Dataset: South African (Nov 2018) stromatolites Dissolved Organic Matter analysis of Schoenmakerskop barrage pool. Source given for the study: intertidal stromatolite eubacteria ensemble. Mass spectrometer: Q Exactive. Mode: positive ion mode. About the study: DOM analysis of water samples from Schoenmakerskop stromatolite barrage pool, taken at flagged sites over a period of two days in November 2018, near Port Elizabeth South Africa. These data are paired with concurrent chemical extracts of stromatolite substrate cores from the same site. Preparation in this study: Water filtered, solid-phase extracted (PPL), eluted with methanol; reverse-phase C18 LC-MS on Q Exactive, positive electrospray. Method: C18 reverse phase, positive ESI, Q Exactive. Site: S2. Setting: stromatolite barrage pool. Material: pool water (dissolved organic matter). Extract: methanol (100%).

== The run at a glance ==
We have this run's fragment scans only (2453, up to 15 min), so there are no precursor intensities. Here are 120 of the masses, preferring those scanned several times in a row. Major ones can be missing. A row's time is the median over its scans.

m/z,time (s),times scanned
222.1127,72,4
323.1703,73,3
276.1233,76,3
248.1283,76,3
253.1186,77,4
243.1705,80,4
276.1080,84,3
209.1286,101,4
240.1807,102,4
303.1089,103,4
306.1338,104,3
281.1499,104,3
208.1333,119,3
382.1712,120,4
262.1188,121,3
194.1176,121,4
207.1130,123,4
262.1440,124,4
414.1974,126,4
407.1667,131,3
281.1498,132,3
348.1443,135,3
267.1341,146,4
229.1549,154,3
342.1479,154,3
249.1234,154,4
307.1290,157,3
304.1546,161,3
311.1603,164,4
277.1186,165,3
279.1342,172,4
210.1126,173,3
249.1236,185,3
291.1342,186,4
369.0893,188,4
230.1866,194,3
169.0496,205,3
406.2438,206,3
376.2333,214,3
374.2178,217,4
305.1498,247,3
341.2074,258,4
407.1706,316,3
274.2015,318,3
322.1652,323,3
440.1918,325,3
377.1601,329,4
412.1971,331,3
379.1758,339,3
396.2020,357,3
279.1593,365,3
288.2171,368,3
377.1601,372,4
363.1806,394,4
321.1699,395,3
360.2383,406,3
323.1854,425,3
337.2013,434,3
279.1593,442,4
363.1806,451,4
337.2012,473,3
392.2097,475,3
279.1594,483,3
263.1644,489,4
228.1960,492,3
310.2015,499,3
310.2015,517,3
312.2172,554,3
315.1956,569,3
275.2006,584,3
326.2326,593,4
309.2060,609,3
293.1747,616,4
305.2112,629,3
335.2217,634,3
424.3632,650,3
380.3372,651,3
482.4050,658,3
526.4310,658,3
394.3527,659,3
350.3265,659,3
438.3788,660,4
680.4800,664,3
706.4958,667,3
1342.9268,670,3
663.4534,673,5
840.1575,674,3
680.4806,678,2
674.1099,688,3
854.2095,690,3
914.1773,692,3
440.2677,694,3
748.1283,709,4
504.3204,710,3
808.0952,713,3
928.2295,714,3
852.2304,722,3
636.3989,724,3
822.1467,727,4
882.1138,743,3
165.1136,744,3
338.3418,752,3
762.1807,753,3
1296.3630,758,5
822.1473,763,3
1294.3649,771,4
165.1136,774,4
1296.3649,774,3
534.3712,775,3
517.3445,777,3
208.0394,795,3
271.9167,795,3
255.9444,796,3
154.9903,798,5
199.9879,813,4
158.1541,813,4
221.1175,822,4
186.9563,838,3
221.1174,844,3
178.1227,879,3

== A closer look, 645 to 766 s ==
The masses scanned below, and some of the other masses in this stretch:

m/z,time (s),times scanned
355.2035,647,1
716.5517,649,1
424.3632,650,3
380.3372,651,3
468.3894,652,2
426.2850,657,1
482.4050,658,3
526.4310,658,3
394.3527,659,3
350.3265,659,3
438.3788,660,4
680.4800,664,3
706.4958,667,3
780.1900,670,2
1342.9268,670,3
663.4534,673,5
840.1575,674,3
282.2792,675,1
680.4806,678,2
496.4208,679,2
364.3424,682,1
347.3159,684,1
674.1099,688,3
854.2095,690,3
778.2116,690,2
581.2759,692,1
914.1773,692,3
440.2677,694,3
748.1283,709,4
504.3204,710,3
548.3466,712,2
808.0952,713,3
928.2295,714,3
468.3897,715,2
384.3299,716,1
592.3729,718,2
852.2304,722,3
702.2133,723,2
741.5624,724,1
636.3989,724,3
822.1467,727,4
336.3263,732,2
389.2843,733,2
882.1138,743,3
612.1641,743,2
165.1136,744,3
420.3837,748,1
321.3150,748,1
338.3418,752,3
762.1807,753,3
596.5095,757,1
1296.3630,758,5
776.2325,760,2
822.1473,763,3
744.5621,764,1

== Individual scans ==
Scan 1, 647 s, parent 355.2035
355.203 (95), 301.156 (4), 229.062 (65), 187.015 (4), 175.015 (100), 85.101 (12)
Likely formula C19H31O4P ([M+H]+, ion C19H32O4P+). Confidence 0.93. Class: Organic phosphoric acids and derivatives.

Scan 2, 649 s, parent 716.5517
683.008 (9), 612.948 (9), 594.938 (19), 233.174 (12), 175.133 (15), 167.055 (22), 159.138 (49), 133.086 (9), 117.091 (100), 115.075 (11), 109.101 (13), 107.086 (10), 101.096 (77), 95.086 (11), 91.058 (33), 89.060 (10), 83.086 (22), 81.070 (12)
Fragment formulas: 117.091 C6H13O2+, 101.096 C6H13O+. Likely formula C36H74O12 ([M+NH4]+, ion C36H78NO12+). Confidence 0.92. Class: Organooxygen compounds.
Structure candidates for C36H74O12 [M+NH4]+, most likely first:
  CC(O)COC(C)COC(C)COC(C)COC(C)COC(C)COC(C)COC(C)COC(C)COC(C)COC(C)COC(C)C (in silico) (10%)
  other (90%)

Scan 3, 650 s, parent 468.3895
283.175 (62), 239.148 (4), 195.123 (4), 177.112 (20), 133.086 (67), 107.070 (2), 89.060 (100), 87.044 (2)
Peaks explained: 283.175 C12H27O7+, 239.148 C10H23O6+, 195.123 C8H19O5+. Likely formula C24H50O7 ([M+NH4]+, ion C24H54NO7+). Confidence 0.84.
Structure candidates for C24H50O7 [M+NH4]+, most likely first:
  Hexaethylene glycol monododecyl ether, CCCCCCCCCCCCOCCOCCOCCOCCOCCOCCO (23%)
  CCCCCCCCCCC(C)OCCOCCOCCOCCOCCOCCO (in silico) (5%)
  other (72%)

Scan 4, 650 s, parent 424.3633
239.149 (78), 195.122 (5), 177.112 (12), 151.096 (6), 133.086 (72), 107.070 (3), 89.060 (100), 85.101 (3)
Tentatively Laureth-5, CCCCCCCCCCCCOCCOCCOCCOCCOCCO or a related isomer (C22H46O6, [M+NH4]+). Confidence 0.53. Class: Organooxygen compounds.

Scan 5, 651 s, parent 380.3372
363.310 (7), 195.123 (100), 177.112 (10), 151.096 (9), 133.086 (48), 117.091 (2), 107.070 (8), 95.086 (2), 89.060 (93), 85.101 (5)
Assigned ions: 195.123 C8H19O5+, 151.096 C6H15O4+. Tentatively 3,6,9,12-Tetraoxatetracosan-1-ol, CCCCCCCCCCCCOCCOCCOCCOCCO or a related isomer (C20H42O5, [M+NH4]+). Confidence 0.68. Class: Organooxygen compounds.

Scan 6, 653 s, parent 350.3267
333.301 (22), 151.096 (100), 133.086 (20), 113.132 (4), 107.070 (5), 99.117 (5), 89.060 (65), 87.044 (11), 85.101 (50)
Precursor loses NH3 to 333.301. Tentatively 2-[2-(2-tridecoxyethoxy)ethoxy]ethanol, CCCCCCCCCCCCCOCCOCCOCCO or a related isomer (C19H40O4, [M+NH4]+). Confidence 0.58. Class: Organooxygen compounds.

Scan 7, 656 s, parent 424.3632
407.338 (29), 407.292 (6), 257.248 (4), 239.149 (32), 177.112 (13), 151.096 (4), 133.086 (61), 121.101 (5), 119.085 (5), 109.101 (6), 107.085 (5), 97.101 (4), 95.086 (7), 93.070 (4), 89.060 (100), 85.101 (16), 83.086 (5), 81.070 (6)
Tentatively Laureth-5, CCCCCCCCCCCCOCCOCCOCCOCCOCCO or a related isomer (C22H46O6, [M+NH4]+). Confidence 0.52. Class: Organooxygen compounds.

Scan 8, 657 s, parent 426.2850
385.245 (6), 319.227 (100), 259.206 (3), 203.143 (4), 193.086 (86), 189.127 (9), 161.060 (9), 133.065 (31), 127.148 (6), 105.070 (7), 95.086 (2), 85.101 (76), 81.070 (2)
Ion formula C23H40NO6+; adduct and structure open. Confidence 0.97.

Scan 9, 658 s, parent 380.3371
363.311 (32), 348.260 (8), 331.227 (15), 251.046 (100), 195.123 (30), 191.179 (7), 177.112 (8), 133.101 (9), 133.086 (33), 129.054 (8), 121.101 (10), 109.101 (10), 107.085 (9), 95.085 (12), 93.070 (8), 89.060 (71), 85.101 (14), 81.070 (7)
Precursor loses NH3 to 363.311. Ion formula C20H46NO5+; adduct and structure open. Confidence 0.99. Class: Organooxygen compounds.

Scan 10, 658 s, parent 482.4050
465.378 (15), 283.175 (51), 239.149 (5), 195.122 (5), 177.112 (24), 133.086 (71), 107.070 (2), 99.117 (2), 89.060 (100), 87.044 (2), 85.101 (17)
Precursor loses NH3 to 465.378. Likely formula C25H52O7 ([M+NH4]+, ion C25H56NO7+). Confidence 0.87. Class: Organooxygen compounds.
Structure candidates for C25H52O7 [M+NH4]+, most likely first:
  CCCCCCCCCCCCCOCCOCCOCCOCCOCCOCCO (27%)
  CCCCCCCCCCCC(C)OCCOCCOCCOCCOCCOCCO (in silico) (8%)
  other (65%)

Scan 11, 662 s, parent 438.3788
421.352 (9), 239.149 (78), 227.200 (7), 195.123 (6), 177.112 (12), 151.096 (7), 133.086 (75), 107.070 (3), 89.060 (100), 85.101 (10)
Likely formula C23H48O6 ([M+NH4]+, ion C23H52NO6+). Confidence 0.89. Class: Organooxygen compounds.
Structure candidates for C23H48O6 [M+NH4]+, most likely first:
  2-[2-[2-[2-(2-tridecoxyethoxy)ethoxy]ethoxy]ethoxy]ethanol, CCCCCCCCCCCCCOCCOCCOCCOCCOCCO (20%)
  CCCCCCCCCCCC(C)OCCOCCOCCOCCOCCO (in silico) (11%)
  other (69%)

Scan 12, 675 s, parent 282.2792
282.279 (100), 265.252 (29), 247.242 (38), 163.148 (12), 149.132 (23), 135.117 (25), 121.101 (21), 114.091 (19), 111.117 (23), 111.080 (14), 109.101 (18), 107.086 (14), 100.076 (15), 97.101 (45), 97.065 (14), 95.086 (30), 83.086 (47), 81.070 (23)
Fragments: 97.101 C7H13+, 83.086 C6H11+. Ion formula C18H36NO+; adduct and structure open. Possibly formed in the source. Confidence 1.00.

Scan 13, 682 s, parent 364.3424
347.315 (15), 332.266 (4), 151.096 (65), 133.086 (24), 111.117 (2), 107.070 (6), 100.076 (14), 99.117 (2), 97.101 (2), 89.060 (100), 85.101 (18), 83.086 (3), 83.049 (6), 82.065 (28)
Ion formula C20H46NO4+; adduct and structure open. Confidence 1.00. Class: Organooxygen compounds.

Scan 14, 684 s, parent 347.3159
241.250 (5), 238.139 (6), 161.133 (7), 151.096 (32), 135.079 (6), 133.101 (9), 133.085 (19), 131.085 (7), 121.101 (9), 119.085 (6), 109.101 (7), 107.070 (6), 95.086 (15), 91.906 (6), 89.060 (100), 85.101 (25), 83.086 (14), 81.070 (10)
Likely 2-[2-(2-tetradecoxyethoxy)ethoxy]ethanol, CCCCCCCCCCCCCCOCCOCCOCCO or a close isomer (C20H42O4, [M+H]+). Confidence 0.70. Class: Organooxygen compounds.

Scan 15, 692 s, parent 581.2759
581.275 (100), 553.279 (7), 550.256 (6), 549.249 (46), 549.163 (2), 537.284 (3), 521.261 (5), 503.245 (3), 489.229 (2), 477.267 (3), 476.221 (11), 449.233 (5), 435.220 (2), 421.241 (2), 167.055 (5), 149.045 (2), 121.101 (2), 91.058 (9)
Precursor loses CH4O to 549.249, C5H8O4 to 449.233. Likely formula C34H36N4O5 ([M+H]+, ion C34H37N4O5+). Confidence 0.89. Class: Tetrapyrroles and derivatives. A better scan would help confirm this.
Structure candidates for C34H36N4O5 [M+H]+, most likely first:
  C=CC1=C(C)c2cc3nc(c4c5[nH]c(cc6[nH]c(cc1n2)C(C)C6CC)c(C)c5C(=O)OC4=O)C(CCC(=O)OC)C3C (26%)
  other (74%)

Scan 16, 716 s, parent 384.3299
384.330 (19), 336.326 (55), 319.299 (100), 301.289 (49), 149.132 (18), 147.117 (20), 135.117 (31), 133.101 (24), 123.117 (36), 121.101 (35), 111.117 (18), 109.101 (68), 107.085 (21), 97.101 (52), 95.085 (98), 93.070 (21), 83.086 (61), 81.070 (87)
Fragment formulas: 319.299 C22H39O+, 95.085 C7H11+, 81.070 C6H9+. Likely formula C23H45NOS ([M+H]+, ion C23H46NOS+). Confidence 0.85.

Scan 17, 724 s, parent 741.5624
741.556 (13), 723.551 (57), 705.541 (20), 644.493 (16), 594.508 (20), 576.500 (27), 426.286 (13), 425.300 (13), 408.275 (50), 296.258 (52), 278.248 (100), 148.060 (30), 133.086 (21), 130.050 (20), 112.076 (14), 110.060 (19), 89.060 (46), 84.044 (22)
Fragments: 723.551 C41H75N2O8+, 296.258 C18H34NO2+, 278.248 C18H32NO+. Best ion formula, uncertain: C41H77N2O9+. Confidence 0.65.

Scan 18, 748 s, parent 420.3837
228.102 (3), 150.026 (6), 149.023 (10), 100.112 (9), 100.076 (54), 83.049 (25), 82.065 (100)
Fragment formulas: 100.112 C6H14N+, 100.076 C5H10NO+, 83.049 C5H7O+, 82.065 C5H8N+. Ion formula C27H50NO2+; adduct and structure open. Confidence 0.94.

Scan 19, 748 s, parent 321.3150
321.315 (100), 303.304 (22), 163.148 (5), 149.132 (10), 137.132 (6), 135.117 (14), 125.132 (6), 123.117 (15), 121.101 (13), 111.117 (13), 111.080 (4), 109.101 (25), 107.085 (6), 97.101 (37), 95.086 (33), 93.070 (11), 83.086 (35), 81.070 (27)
Ion formula C22H41O+; adduct and structure open. Confidence 1.00. Class: Fatty Acyls. Possibly formed in the source.

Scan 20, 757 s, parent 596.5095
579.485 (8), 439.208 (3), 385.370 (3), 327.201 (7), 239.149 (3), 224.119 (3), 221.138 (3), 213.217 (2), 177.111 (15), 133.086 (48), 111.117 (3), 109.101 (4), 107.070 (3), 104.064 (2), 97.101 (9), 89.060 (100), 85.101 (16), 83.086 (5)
Fragments: 579.485 C32H67O8+, 327.201 C14H31O8+, 97.101 C7H13+, 85.101 C6H13+. Likely formula C32H66O8 ([M+NH4]+, ion C32H70NO8+). Confidence 0.95.
Structure candidates for C32H66O8 [M+NH4]+, most likely first:
  CCCCCCCCCCCCCCCCCCOCCOCCOCCOCCOCCOCCOCCO (51%)
  other (49%)

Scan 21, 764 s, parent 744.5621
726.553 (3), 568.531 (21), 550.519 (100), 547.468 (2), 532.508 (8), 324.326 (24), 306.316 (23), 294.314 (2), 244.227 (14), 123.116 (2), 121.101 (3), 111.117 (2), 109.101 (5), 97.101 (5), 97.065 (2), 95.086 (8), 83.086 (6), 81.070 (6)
Likely formula C41H77NO10 ([M+H]+, ion C41H78NO10+). Confidence 0.93. Class: Sphingolipids.
Structure candidates for C41H77NO10 [M+H]+, most likely first:
  CCCCCCCCCCCCC(O)C(=O)NC(COC1OC(C(=O)O)C(O)C(O)C1O)C(O)CCCCCCCCCC1CC1CCCCCC (50%)
  other (50%)

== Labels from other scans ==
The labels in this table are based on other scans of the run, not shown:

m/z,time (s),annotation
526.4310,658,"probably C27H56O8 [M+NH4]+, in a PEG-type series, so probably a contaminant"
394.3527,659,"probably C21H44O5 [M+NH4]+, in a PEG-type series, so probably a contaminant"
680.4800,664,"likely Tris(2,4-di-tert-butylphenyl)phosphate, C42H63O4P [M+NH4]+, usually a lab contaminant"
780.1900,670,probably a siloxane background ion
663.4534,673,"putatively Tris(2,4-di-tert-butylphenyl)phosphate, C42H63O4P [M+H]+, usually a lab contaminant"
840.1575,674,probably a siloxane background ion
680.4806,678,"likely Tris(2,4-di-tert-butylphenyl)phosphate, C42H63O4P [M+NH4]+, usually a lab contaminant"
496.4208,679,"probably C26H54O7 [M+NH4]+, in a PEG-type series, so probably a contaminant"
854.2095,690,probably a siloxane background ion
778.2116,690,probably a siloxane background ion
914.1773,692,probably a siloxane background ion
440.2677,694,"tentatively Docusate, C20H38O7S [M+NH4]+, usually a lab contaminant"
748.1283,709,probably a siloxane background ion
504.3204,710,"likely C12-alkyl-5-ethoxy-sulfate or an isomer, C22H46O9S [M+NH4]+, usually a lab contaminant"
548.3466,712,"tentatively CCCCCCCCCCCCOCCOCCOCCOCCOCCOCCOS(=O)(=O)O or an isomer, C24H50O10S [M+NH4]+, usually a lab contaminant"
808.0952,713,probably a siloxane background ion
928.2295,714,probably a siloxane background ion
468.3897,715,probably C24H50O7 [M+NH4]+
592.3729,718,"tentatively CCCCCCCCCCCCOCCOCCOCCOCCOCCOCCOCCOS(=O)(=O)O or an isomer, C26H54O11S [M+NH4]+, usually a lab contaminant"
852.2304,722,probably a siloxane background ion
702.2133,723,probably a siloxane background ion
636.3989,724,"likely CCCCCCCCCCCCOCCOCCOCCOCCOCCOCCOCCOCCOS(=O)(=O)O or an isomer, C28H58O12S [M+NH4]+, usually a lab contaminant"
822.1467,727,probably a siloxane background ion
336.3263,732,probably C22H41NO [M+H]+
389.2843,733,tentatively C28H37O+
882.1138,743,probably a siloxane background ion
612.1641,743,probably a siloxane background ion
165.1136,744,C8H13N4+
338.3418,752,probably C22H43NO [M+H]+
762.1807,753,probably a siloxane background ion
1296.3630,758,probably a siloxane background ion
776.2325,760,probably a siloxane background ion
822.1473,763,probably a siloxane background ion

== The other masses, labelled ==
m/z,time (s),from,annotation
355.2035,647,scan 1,probably C19H31O4P [M+H]+
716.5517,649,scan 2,probably C36H74O12 [M+NH4]+
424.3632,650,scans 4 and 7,"tentatively Laureth-5 or an isomer, C22H46O6 [M+NH4]+, usually a lab contaminant"
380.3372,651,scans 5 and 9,"tentatively 3,6,9,12-Tetraoxatetracosan-1-ol or an isomer, C20H42O5 [M+NH4]+, usually a lab contaminant"
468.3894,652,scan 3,"probably C24H50O7 [M+NH4]+, in a PEG-type series, so probably a contaminant"
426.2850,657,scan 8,C23H40NO6+
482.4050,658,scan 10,"probably C25H52O7 [M+NH4]+, in a PEG-type series, so probably a contaminant"
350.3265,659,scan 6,"tentatively 2-[2-(2-tridecoxyethoxy)ethoxy]ethanol or an isomer, C19H40O4 [M+NH4]+, usually a lab contaminant"
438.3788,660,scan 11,"probably C23H48O6 [M+NH4]+, in a PEG-type series, so probably a contaminant"
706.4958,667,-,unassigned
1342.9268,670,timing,"probably [2M+NH4]+ of the molecule that gives 663.4534 (putatively Tris(2,4-di-tert-butylphenyl)phosphate), usually a lab contaminant"
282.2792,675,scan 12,C18H36NO+
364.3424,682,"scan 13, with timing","probably [M+NH4]+ of the molecule that gives 347.3159 (likely 2-[2-(2-tetradecoxyethoxy)ethoxy]ethanol or an isomer), usually a lab contaminant"
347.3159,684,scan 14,"likely 2-[2-(2-tetradecoxyethoxy)ethoxy]ethanol or an isomer, C20H42O4 [M+H]+, usually a lab contaminant"
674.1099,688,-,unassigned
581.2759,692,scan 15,probably C34H36N4O5 [M+H]+
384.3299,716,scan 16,probably C23H45NOS [M+H]+
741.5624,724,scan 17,tentatively C41H77N2O9+
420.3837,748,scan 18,C27H50NO2+
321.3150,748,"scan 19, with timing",probably [M+H-NH3]+ of the molecule that gives 338.3418 (C22H43NO)
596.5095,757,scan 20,probably C32H66O8 [M+NH4]+
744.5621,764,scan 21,probably C41H77NO10 [M+H]+

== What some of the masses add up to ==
- At 673 s, 2 masses probably come from one molecule, putatively Tris(2,4-di-tert-butylphenyl)phosphate (C42H63O4P), usually a lab contaminant: 663.4534 [M+H]+ and 1342.9268 [2M+NH4]+.
- At 684 s, 2 masses probably come from one molecule, likely 2-[2-(2-tetradecoxyethoxy)ethoxy]ethanol or an isomer (C20H42O4), usually a lab contaminant: 347.3159 [M+H]+ and 364.3424 [M+NH4]+.
- At 752 s, 2 masses probably come from one molecule, C22H43NO: 338.3418 [M+H]+ and 321.3150 [M+H-NH3]+.